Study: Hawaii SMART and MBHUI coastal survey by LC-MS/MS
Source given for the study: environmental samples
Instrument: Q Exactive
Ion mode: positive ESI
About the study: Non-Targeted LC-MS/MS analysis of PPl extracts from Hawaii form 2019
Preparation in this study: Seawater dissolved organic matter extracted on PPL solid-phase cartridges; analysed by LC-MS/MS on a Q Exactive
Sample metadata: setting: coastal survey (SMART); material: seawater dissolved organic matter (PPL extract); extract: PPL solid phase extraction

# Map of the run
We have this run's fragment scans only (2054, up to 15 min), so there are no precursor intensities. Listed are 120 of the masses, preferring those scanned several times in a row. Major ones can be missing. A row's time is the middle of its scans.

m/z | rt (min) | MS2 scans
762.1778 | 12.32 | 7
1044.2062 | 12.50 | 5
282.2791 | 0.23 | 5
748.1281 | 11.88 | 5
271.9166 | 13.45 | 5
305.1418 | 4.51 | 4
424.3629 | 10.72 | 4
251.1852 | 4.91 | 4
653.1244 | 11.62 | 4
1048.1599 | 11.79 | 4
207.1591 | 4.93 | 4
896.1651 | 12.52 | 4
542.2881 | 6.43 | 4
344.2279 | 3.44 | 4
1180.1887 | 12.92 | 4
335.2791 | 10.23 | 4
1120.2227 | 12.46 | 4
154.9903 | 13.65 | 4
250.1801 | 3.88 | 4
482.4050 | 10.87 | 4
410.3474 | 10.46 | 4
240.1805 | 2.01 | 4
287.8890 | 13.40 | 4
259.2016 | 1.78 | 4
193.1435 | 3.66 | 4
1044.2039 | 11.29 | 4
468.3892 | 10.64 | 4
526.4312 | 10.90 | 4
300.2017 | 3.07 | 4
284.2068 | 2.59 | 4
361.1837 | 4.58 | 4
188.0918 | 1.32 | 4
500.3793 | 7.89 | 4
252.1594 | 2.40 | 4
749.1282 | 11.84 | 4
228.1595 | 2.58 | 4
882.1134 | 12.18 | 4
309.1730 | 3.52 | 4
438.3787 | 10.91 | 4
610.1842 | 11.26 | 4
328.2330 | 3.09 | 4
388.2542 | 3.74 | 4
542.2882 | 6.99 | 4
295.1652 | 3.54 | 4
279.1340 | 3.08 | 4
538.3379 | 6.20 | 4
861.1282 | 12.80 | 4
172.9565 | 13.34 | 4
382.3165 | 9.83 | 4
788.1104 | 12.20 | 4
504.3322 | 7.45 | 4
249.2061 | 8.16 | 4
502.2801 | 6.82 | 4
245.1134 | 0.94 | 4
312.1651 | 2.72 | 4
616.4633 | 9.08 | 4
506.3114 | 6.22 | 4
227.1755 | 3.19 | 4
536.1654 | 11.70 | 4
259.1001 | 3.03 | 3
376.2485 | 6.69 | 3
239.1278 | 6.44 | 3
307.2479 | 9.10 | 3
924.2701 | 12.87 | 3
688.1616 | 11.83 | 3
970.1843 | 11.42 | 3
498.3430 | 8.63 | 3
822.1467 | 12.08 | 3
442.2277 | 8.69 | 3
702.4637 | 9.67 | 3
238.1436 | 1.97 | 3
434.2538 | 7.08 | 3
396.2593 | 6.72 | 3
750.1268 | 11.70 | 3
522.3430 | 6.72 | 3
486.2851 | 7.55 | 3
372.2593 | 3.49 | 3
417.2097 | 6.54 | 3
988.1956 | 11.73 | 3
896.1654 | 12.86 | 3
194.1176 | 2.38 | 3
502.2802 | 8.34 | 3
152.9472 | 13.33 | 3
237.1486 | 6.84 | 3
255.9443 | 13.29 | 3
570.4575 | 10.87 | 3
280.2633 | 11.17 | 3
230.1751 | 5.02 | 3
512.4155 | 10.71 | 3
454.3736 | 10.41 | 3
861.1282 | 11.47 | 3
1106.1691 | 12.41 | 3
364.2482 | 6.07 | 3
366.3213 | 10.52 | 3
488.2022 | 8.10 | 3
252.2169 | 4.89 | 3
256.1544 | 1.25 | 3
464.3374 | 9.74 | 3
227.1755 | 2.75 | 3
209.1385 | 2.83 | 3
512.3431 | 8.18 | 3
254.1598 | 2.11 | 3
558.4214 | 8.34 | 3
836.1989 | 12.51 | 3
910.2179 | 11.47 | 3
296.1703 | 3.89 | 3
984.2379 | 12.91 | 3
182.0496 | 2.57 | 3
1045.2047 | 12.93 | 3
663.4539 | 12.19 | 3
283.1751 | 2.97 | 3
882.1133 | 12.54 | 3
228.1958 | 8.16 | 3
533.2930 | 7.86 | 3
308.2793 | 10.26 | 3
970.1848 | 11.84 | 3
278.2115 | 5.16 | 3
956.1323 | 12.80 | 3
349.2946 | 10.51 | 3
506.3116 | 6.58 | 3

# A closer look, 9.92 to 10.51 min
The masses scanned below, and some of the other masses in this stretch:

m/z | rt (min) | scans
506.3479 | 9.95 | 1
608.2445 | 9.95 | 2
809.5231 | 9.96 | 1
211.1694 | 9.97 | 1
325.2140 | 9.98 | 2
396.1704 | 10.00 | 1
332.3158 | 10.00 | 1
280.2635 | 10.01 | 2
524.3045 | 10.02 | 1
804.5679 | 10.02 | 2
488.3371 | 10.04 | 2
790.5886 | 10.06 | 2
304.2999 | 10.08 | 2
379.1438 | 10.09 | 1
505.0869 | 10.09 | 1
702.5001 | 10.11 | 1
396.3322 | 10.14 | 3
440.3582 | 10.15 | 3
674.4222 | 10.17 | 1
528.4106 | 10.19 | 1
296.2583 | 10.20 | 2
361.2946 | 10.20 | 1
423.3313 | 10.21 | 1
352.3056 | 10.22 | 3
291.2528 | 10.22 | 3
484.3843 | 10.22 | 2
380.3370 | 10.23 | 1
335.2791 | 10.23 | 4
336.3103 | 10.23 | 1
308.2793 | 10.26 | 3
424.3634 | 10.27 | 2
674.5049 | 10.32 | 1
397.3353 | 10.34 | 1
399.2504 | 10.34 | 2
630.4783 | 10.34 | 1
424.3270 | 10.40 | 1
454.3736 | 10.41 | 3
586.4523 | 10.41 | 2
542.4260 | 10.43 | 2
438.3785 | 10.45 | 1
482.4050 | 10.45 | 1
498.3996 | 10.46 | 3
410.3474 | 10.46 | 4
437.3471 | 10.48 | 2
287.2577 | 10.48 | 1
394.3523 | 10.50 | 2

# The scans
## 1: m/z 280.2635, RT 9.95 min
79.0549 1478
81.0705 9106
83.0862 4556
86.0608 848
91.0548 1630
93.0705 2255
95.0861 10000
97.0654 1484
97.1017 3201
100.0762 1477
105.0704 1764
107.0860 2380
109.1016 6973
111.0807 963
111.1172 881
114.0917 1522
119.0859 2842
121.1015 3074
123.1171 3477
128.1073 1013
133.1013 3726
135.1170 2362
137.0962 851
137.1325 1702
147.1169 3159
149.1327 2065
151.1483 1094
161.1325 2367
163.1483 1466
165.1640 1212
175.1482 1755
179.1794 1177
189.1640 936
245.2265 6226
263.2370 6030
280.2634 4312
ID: Composition C18H34NO+; not identified further. Confidence 0.99. Likely class: Fatty Acyls.
Annotated peaks:
  79.0549 = C6H7+
  81.0705 = C6H9+
  83.0862 = C6H11+
  86.0608 = C4H8NO+
  91.0548 = C7H7+
  93.0705 = C7H9+
  95.0861 = C7H11+
  97.0654 = C6H9O+
  97.1017 = C7H13+
  100.0762 = C5H10NO+
  105.0704 = C8H9+
  107.0860 = C8H11+
  109.1016 = C8H13+
  111.0807 = C7H11O+
  111.1172 = C8H15+
  114.0917 = C6H12NO+
  119.0859 = C9H11+
  121.1015 = C9H13+
  123.1171 = C9H15+
  128.1073 = C7H14NO+
  133.1013 = C10H13+
  135.1170 = C10H15+
  137.0962 = C9H13O+
  137.1325 = C10H17+
  147.1169 = C11H15+
  149.1327 = C11H17+
  151.1483 = C11H19+
  163.1483 = C12H19+
  165.1640 = C12H21+
  179.1794 = C13H23+
  245.2265 = C18H29+ (H2O + NH3 lost)
  263.2370 = C18H31O+ (NH3 lost)
  280.2634 = precursor

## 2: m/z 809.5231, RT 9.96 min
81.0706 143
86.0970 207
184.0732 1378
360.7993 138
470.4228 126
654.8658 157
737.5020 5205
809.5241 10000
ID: C39H78NaO15+; most likely C39H78O15 as [M+Na]+. No structure assigned. This ion alone may not settle the call. Confidence 0.72.
Annotated peaks:
  737.5020 = C36H74NaO13+ (C3H4O2 lost)
  809.5241 = precursor

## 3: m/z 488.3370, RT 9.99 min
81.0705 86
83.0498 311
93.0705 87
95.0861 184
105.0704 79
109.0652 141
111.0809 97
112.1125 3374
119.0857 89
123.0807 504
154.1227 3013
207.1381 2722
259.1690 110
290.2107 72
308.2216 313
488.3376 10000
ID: Ion formula probably C29H46NO5+. Confidence 0.75.
Annotated peaks:
  83.0498 = C5H7O+
  95.0861 = C7H11+
  109.0652 = C7H9O+
  112.1125 = C7H14N+
  123.0807 = C8H11O+
  154.1227 = C9H16NO+
  207.1381 = C13H19O2+
  308.2216 = C18H30NO3+
  488.3376 = precursor

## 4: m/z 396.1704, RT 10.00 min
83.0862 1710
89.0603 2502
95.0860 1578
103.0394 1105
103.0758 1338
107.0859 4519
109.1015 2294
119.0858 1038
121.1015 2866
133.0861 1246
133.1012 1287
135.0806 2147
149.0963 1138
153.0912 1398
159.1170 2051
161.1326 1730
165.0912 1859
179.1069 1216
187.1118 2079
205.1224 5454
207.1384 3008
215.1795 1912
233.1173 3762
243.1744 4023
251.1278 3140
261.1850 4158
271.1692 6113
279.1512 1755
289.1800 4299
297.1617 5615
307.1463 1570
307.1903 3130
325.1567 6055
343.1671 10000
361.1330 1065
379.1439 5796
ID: Composition C18H32Cl2NO4+; not identified further. Confidence 0.91.
Annotated peaks:
  83.0862 = C6H11+
  95.0860 = C7H11+
  103.0394 = C4H7O3+
  103.0758 = C5H11O2+
  107.0859 = C8H11+
  109.1015 = C8H13+
  119.0858 = C9H11+
  121.1015 = C9H13+
  133.1012 = C10H13+
  135.0806 = C9H11O+
  149.0963 = C10H13O+
  153.0912 = C9H13O2+
  159.1170 = C12H15+
  161.1326 = C12H17+
  165.0912 = C10H13O2+
  179.1069 = C11H15O2+
  187.1118 = C13H15O+
  205.1224 = C13H17O2+
  207.1384 = C13H19O2+
  215.1795 = C16H23+
  243.1744 = C17H23O+
  261.1850 = C17H25O2+
  279.1512 = C17H24ClO+
  297.1617 = C17H26ClO2+
  361.1330 = C18H27Cl2O3+ (H2O + NH3 lost)
  379.1439 = C18H29Cl2O4+ (NH3 lost)

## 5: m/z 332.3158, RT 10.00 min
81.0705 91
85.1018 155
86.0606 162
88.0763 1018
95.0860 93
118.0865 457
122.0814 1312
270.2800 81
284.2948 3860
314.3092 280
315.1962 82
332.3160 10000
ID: Ion formula probably C19H42NO3+. Confidence 0.71.
Annotated peaks:
  85.1018 = C6H13+
  86.0606 = C4H8NO+
  88.0763 = C4H10NO+
  118.0865 = C5H12NO2+
  122.0814 = C4H12NO3+
  284.2948 = C18H38NO+ (CH4O2 lost)
  332.3160 = precursor

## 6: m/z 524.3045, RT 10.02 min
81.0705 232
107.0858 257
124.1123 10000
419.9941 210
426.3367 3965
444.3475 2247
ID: Losses from the precursor: SO3 to 444.3475. Ranked ion formulas (unconfirmed): C28H46NO6S+, score 0.81. Assuming C28H46NO6S+: assigned ions: 444.3475 C28H46NO3+, 426.3367 C28H44NO2+, 124.1123 C8H14N+. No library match.

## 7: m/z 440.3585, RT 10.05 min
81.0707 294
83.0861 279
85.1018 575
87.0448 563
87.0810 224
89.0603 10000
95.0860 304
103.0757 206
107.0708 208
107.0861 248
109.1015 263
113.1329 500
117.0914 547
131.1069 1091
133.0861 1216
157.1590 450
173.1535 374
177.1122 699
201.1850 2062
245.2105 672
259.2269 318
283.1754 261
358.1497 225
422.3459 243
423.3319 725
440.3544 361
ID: C22H50NO7+; most likely C22H46O7 as [M+NH4]+. No structure assigned. Confidence 0.99. Likely class: Organooxygen compounds.
Possible structures for C22H46O7 [M+NH4]+ (probability):
  10% CCCCCCCCOCCOCCOCCOCCOCCOCCOCC
  8% CCCCCCCCCCOCCOCCOCCOCCOCCOCCO
  82% something else
Annotated peaks:
  85.1018 = C6H13+
  87.0448 = C4H7O2+
  89.0603 = C4H9O2+
  113.1329 = C8H17+
  117.0914 = C6H13O2+
  131.1069 = C7H15O2+
  133.0861 = C6H13O3+
  157.1590 = C10H21O+
  177.1122 = C8H17O4+
  201.1850 = C12H25O2+
  423.3319 = C22H47O7+ (NH3 lost)
  440.3544 = precursor

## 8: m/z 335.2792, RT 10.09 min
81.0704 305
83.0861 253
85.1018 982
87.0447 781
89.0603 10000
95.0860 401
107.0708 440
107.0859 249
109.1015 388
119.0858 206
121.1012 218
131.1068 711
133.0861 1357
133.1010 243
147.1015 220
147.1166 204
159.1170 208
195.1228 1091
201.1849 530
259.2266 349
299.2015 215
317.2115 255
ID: C18H39O5+; most likely C18H38O5 as [M+H]+. No structure assigned. Confidence 0.95.
Annotated peaks:
  85.1018 = C6H13+
  87.0447 = C4H7O2+
  95.0860 = C7H11+
  107.0708 = C4H11O3+
  131.1068 = C7H15O2+
  195.1228 = C8H19O5+
  201.1849 = C12H25O2+

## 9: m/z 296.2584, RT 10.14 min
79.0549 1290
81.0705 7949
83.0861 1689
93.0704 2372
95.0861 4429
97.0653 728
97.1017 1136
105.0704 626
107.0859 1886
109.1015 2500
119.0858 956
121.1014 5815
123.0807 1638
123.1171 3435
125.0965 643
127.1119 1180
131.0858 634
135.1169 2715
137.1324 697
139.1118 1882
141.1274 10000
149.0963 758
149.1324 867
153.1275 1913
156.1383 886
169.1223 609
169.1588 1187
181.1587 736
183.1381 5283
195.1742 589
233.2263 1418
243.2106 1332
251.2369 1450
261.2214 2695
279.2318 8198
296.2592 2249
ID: Composition C18H34NO2+; not identified further. Confidence 1.00.
Annotated peaks:
  79.0549 = C6H7+
  81.0705 = C6H9+
  83.0861 = C6H11+
  93.0704 = C7H9+
  95.0861 = C7H11+
  97.0653 = C6H9O+
  97.1017 = C7H13+
  105.0704 = C8H9+
  107.0859 = C8H11+
  109.1015 = C8H13+
  119.0858 = C9H11+
  121.1014 = C9H13+
  123.0807 = C8H11O+
  123.1171 = C9H15+
  125.0965 = C8H13O+
  127.1119 = C8H15O+
  131.0858 = C10H11+
  135.1169 = C10H15+
  137.1324 = C10H17+
  139.1118 = C9H15O+
  141.1274 = C9H17O+
  149.0963 = C10H13O+
  149.1324 = C11H17+
  153.1275 = C10H17O+
  156.1383 = C9H18NO+
  169.1223 = C10H17O2+
  169.1588 = C11H21O+
  181.1587 = C12H21O+
  183.1381 = C11H19O2+
  195.1742 = C13H23O+
  233.2263 = C17H29+ (CH5NO2 lost)
  243.2106 = C18H27+ (2 H2O + NH3 lost)
  251.2369 = C17H31O+ (CH3NO lost)
  261.2214 = C18H29O+ (H2O + NH3 lost)
  279.2318 = C18H31O2+ (NH3 lost)
  296.2592 = precursor

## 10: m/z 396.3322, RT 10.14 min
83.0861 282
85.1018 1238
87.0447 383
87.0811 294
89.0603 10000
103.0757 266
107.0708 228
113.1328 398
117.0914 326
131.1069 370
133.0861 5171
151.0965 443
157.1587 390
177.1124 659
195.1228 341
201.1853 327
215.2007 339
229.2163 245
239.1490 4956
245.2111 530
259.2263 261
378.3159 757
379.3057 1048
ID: C20H46NO6+; most likely C20H42O6 as [M+NH4]+. No structure assigned. Confidence 0.94. Likely class: Organooxygen compounds.
Possible structures for C20H42O6 [M+NH4]+ (probability):
  52% 2-[2-[2-[2-(2-decoxyethoxy)ethoxy]ethoxy]ethoxy]ethanol, CCCCCCCCCCOCCOCCOCCOCCOCCO
  6% CCCCC(C)CCCCOCCOCCOCCOCCOCCO
  5% CCCCCCC(C)CCOCCOCCOCCOCCOCCO
  4% CC(C)CCCCCCCOCCOCCOCCOCCOCCO
  4% CCCCCC(C)CCCOCCOCCOCCOCCOCCO
  29% something else
Annotated peaks:
  85.1018 = C6H13+
  89.0603 = C4H9O2+
  133.0861 = C6H13O3+
  151.0965 = C6H15O4+
  177.1124 = C8H17O4+
  239.1490 = C10H23O6+
  379.3057 = C20H43O6+ (NH3 lost)

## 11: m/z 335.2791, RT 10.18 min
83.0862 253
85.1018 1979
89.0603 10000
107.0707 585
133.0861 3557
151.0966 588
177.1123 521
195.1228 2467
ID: Composition C18H39O5+; not identified further. Confidence 1.00. Likely class: Organooxygen compounds.
Annotated peaks:
  85.1018 = C6H13+
  107.0707 = C4H11O3+
  151.0966 = C6H15O4+
  195.1228 = C8H19O5+

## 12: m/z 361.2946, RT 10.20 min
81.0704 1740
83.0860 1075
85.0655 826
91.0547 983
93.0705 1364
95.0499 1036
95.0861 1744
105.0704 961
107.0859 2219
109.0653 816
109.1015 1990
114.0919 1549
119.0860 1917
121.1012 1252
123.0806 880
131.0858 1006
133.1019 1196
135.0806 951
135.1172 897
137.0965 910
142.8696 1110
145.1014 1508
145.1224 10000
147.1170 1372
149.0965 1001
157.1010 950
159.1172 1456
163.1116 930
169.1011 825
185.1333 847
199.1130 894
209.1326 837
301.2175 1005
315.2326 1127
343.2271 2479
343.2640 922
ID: Ion formula probably C20H41O5+. This ion alone may not settle the call. Confidence 0.68.
Annotated peaks:
  81.0704 = C6H9+
  83.0860 = C6H11+
  85.0655 = C5H9O+
  91.0547 = C7H7+
  93.0705 = C7H9+
  95.0499 = C6H7O+
  95.0861 = C7H11+
  105.0704 = C8H9+
  107.0859 = C8H11+
  109.0653 = C7H9O+
  109.1015 = C8H13+
  119.0860 = C9H11+
  121.1012 = C9H13+
  123.0806 = C8H11O+
  131.0858 = C10H11+
  133.1019 = C10H13+
  135.0806 = C9H11O+
  135.1172 = C10H15+
  137.0965 = C9H13O+
  145.1014 = C11H13+
  145.1224 = C8H17O2+
  147.1170 = C11H15+
  149.0965 = C10H13O+
  157.1010 = C12H13+
  159.1172 = C12H15+
  163.1116 = C11H15O+
  185.1333 = C14H17+

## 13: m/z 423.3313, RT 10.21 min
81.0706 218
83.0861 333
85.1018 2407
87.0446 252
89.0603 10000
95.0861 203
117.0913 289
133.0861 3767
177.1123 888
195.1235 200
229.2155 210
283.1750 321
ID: Comes out with scan 7, and the two masses fit one molecule, C22H46O7, as [M+NH4]+ there and [M+H]+ here. Tentatively CCCCCCCCCCOCCOCCOCCOCCOCCOCCO or a related isomer (C22H46O7, [M+H]+). Confidence 0.63. Likely class: Organooxygen compounds.
Annotated peaks:
  85.1018 = C6H13+
  89.0603 = C4H9O2+
  133.0861 = C6H13O3+
  177.1123 = C8H17O4+

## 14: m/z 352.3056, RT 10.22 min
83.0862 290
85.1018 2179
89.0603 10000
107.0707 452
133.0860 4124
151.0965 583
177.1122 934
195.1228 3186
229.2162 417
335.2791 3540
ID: Elutes with scan 8, and together they fit one molecule, C18H38O5, as [M+H]+ there and [M+NH4]+ here. That would make the ion C18H42NO5+.
Possible structures for C18H38O5 [M+NH4]+ (probability):
  37% 2-[2-[2-(2-decoxyethoxy)ethoxy]ethoxy]ethanol, CCCCCCCCCCOCCOCCOCCOCCO
  5% 2-[2-[2-[2-(8-methylnonoxy)ethoxy]ethoxy]ethoxy]ethanol, CC(C)CCCCCCCOCCOCCOCCOCCO
  58% something else
Annotated peaks:
  85.1018 = C6H13+
  107.0707 = C4H11O3+
  151.0965 = C6H15O4+
  195.1228 = C8H19O5+
  335.2791 = C18H39O5+ (NH3 lost)

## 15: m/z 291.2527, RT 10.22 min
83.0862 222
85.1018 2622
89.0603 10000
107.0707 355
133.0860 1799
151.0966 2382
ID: C16H35O4+; most likely C16H34O4 as [M+H]+. No structure assigned. Confidence 1.00. Likely class: Organooxygen compounds.
Annotated peaks:
  85.1018 = C6H13+
  151.0966 = C6H15O4+

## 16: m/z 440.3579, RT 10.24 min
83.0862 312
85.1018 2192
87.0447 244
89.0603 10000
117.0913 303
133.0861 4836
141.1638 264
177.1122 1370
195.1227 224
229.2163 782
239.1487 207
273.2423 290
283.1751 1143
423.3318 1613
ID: Elutes with scan 13, and the two masses fit one molecule, C22H46O7, as [M+H]+ there and [M+NH4]+ here. That would make the ion C22H50NO7+.
Possible structures for C22H46O7 [M+NH4]+ (probability):
  45% CCCCCCCCCCOCCOCCOCCOCCOCCOCCO
  6% CC(C)CCCCCCCOCCOCCOCCOCCOCCOCCO
  49% something else
Annotated peaks:
  85.1018 = C6H13+
  89.0603 = C4H9O2+
  133.0861 = C6H13O3+
  177.1122 = C8H17O4+
  229.2163 = C14H29O2+
  283.1751 = C12H27O7+
  423.3318 = C22H47O7+ (NH3 lost)

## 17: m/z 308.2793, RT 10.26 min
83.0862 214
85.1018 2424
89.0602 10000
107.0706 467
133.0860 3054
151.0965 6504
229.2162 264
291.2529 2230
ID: Comes out with scan 15, and together they fit one molecule, C16H34O4, as [M+H]+ there and [M+NH4]+ here. Tentatively 2-[2-(2-decoxyethoxy)ethoxy]ethanol, CCCCCCCCCCOCCOCCOCCO or a related isomer (C16H34O4, [M+NH4]+). Confidence 0.56. Likely class: Organooxygen compounds.
Annotated peaks:
  85.1018 = C6H13+
  107.0706 = C4H11O3+
  151.0965 = C6H15O4+
  291.2529 = C16H35O4+ (NH3 lost)

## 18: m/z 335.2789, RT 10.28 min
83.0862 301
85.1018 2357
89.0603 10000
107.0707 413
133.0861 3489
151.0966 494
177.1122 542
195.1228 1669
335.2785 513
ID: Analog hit: Tetraethyleneglycol monobutyl ether | CCCCOCCOCCOCCOCCO | [M+H]+ | delta +84.0939 | +C6H12. Ion C18H39O5+, neutral C18H38O5. The link is tentative.
Annotated peaks:
  83.0862 = C6H11+
  107.0707 = C4H11O3+
  151.0966 = C6H15O4+
  195.1228 = C8H19O5+
  335.2785 = precursor

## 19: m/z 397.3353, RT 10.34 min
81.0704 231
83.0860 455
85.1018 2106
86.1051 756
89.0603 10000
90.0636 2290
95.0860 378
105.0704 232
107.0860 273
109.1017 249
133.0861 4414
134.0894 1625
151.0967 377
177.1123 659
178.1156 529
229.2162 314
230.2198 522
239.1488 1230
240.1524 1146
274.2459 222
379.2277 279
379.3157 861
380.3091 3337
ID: Ion formula probably C20H46NO6+. What was isolated is the M+1 isotope of that ion. Confidence 0.53.

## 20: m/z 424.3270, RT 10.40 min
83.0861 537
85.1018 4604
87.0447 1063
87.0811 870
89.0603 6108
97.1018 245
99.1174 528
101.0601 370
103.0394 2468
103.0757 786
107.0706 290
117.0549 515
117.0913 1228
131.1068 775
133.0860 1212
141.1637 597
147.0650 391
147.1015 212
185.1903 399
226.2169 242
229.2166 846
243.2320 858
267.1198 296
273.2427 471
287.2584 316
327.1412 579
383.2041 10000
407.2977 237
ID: C21H46NO7+; most likely C21H42O7 as [M+NH4]+. No structure assigned. Confidence 0.87. Likely class: Carboxylic acids and derivatives.
Possible structures for C21H42O7 [M+NH4]+ (probability):
  33% CCCCCCCCCCCOCCOCCOCCOCCOCC(=O)O
  3% CCCCCCCCCCCOC(=O)COCCOCCOCCOCCO (in silico)
  64% something else
Annotated peaks:
  83.0861 = C6H11+
  85.1018 = C6H13+
  87.0447 = C4H7O2+
  87.0811 = C5H11O+
  89.0603 = C4H9O2+
  99.1174 = C7H15+
  103.0394 = C4H7O3+
  103.0757 = C5H11O2+
  117.0549 = C5H9O3+
  117.0913 = C6H13O2+
  131.1068 = C7H15O2+
  133.0860 = C6H13O3+
  141.1637 = C10H21+
  229.2166 = C14H29O2+
  243.2320 = C15H31O2+
  273.2427 = C16H33O3+

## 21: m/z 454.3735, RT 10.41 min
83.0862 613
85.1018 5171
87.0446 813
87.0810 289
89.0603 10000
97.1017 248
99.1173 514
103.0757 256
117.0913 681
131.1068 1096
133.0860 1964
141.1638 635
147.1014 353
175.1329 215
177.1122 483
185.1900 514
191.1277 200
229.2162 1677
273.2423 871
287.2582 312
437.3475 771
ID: Tentatively CCCCCCCCCCCOCCOCCOCCOCCOCCOCCO or a related isomer (C23H48O7, [M+NH4]+). Confidence 0.51. Likely class: Organooxygen compounds.
Annotated peaks:
  83.0862 = C6H11+
  85.1018 = C6H13+
  87.0446 = C4H7O2+
  89.0603 = C4H9O2+
  99.1173 = C7H15+
  117.0913 = C6H13O2+
  131.1068 = C7H15O2+
  133.0860 = C6H13O3+
  141.1638 = C10H21+
  177.1122 = C8H17O4+
  185.1900 = C12H25O+
  229.2162 = C14H29O2+
  437.3475 = C23H49O7+ (NH3 lost)

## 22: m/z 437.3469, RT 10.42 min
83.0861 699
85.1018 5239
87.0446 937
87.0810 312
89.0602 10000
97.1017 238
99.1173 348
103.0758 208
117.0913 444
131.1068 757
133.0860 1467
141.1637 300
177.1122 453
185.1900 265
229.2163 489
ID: Appears at about the same time as scan 21, and together they fit one molecule, C23H48O7, as [M+NH4]+ there and [M+H]+ here. The ion is then C23H49O7+.
Annotated peaks:
  83.0861 = C6H11+
  85.1018 = C6H13+
  87.0446 = C4H7O2+
  89.0602 = C4H9O2+
  117.0913 = C6H13O2+
  131.1068 = C7H15O2+
  133.0860 = C6H13O3+
  177.1122 = C8H17O4+
  229.2163 = C14H29O2+

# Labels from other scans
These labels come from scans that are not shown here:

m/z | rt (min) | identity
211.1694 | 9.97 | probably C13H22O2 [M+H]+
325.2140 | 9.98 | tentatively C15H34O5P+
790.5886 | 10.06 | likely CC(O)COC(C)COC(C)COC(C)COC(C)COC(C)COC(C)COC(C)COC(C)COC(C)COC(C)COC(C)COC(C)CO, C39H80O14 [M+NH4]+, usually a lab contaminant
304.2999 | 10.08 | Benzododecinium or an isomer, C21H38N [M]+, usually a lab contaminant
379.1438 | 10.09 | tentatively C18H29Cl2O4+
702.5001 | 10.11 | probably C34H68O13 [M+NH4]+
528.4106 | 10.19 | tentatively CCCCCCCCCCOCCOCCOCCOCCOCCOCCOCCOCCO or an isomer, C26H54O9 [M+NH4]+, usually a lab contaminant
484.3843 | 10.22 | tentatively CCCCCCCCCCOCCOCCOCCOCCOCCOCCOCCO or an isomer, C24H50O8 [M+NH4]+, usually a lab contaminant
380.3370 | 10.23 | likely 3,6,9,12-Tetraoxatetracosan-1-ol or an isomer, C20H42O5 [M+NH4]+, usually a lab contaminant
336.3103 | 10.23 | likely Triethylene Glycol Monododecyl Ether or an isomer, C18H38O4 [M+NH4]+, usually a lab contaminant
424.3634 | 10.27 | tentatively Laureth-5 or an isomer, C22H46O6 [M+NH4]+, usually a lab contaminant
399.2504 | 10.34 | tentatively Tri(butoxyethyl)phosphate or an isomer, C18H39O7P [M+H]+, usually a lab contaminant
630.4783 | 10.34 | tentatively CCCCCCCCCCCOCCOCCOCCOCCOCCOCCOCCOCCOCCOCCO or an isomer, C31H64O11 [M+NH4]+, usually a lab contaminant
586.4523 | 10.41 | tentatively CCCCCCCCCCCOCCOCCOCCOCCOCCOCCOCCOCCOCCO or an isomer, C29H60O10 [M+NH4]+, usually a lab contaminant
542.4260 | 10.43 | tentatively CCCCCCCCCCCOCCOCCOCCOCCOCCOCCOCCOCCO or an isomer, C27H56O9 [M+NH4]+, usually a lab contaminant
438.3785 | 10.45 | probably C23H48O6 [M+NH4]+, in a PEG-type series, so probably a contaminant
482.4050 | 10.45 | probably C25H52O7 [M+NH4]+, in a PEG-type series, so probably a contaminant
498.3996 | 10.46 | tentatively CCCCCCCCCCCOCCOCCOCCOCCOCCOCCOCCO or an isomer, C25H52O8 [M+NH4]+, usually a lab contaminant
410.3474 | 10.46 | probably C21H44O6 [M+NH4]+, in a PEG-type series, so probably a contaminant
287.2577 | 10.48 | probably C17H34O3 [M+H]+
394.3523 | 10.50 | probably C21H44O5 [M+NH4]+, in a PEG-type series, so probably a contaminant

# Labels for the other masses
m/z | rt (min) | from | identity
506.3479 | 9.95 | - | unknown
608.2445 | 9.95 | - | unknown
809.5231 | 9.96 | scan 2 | probably C39H78O15 [M+Na]+
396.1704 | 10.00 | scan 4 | C18H32Cl2NO4+
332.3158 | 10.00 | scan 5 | tentatively C19H42NO3+
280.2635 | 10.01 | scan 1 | C18H34NO+
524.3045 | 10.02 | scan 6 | unknown
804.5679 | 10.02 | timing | probably [M+NH4]+ of the molecule that gives 809.5231 (C39H78O15)
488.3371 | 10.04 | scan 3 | tentatively C29H46NO5+
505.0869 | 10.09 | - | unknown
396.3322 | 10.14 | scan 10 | probably C20H42O6 [M+NH4]+, in a PEG-type series, so probably a contaminant
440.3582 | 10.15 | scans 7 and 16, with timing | probably [M+NH4]+ of the molecule that gives 423.3313 (tentatively CCCCCCCCCCOCCOCCOCCOCCOCCOCCO or an isomer), usually a lab contaminant
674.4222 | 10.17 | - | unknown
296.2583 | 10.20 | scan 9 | C18H34NO2+
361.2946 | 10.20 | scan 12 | tentatively C20H41O5+
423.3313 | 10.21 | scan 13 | tentatively CCCCCCCCCCOCCOCCOCCOCCOCCOCCO or an isomer, C22H46O7 [M+H]+, usually a lab contaminant
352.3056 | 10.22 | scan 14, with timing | probably [M+NH4]+ of the molecule that gives 335.2791 (C18H38O5)
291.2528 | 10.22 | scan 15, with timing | probably [M+H]+ of the molecule that gives 308.2793 (tentatively 2-[2-(2-decoxyethoxy)ethoxy]ethanol or an isomer), usually a lab contaminant
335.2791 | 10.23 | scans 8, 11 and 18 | probably C18H38O5 [M+H]+
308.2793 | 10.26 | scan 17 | tentatively 2-[2-(2-decoxyethoxy)ethoxy]ethanol or an isomer, C16H34O4 [M+NH4]+, usually a lab contaminant
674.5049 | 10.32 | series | likely an ethoxylated polymer, one of a series with steps of C2H4O
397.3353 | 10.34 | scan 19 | perhaps an isotope peak of C20H46NO6+
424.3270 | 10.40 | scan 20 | probably C21H42O7 [M+NH4]+
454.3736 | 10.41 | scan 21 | tentatively CCCCCCCCCCCOCCOCCOCCOCCOCCOCCO or an isomer, C23H48O7 [M+NH4]+, usually a lab contaminant
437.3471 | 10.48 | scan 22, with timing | probably [M+H]+ of the molecule that gives 454.3736 (tentatively CCCCCCCCCCCOCCOCCOCCOCCOCCOCCO or an isomer), usually a lab contaminant

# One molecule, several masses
- At 9.96 min, 2 masses probably come from one molecule, C39H78O15: 809.5231 [M+Na]+ and 804.5679 [M+NH4]+.
- At 10.21 min, 2 masses probably come from one molecule, tentatively CCCCCCCCCCOCCOCCOCCOCCOCCOCCO or an isomer (C22H46O7), usually a lab contaminant: 423.3313 [M+H]+ and 440.3582 [M+NH4]+.
- At 10.23 min, 2 masses probably come from one molecule, C18H38O5: 335.2791 [M+H]+ and 352.3056 [M+NH4]+.
- At 10.26 min, 2 masses probably come from one molecule, tentatively 2-[2-(2-decoxyethoxy)ethoxy]ethanol or an isomer (C16H34O4), usually a lab contaminant: 308.2793 [M+NH4]+ and 291.2528 [M+H]+.
- At 10.41 min, 2 masses probably come from one molecule, tentatively CCCCCCCCCCCOCCOCCOCCOCCOCCOCCO or an isomer (C23H48O7), usually a lab contaminant: 454.3736 [M+NH4]+ and 437.3471 [M+H]+.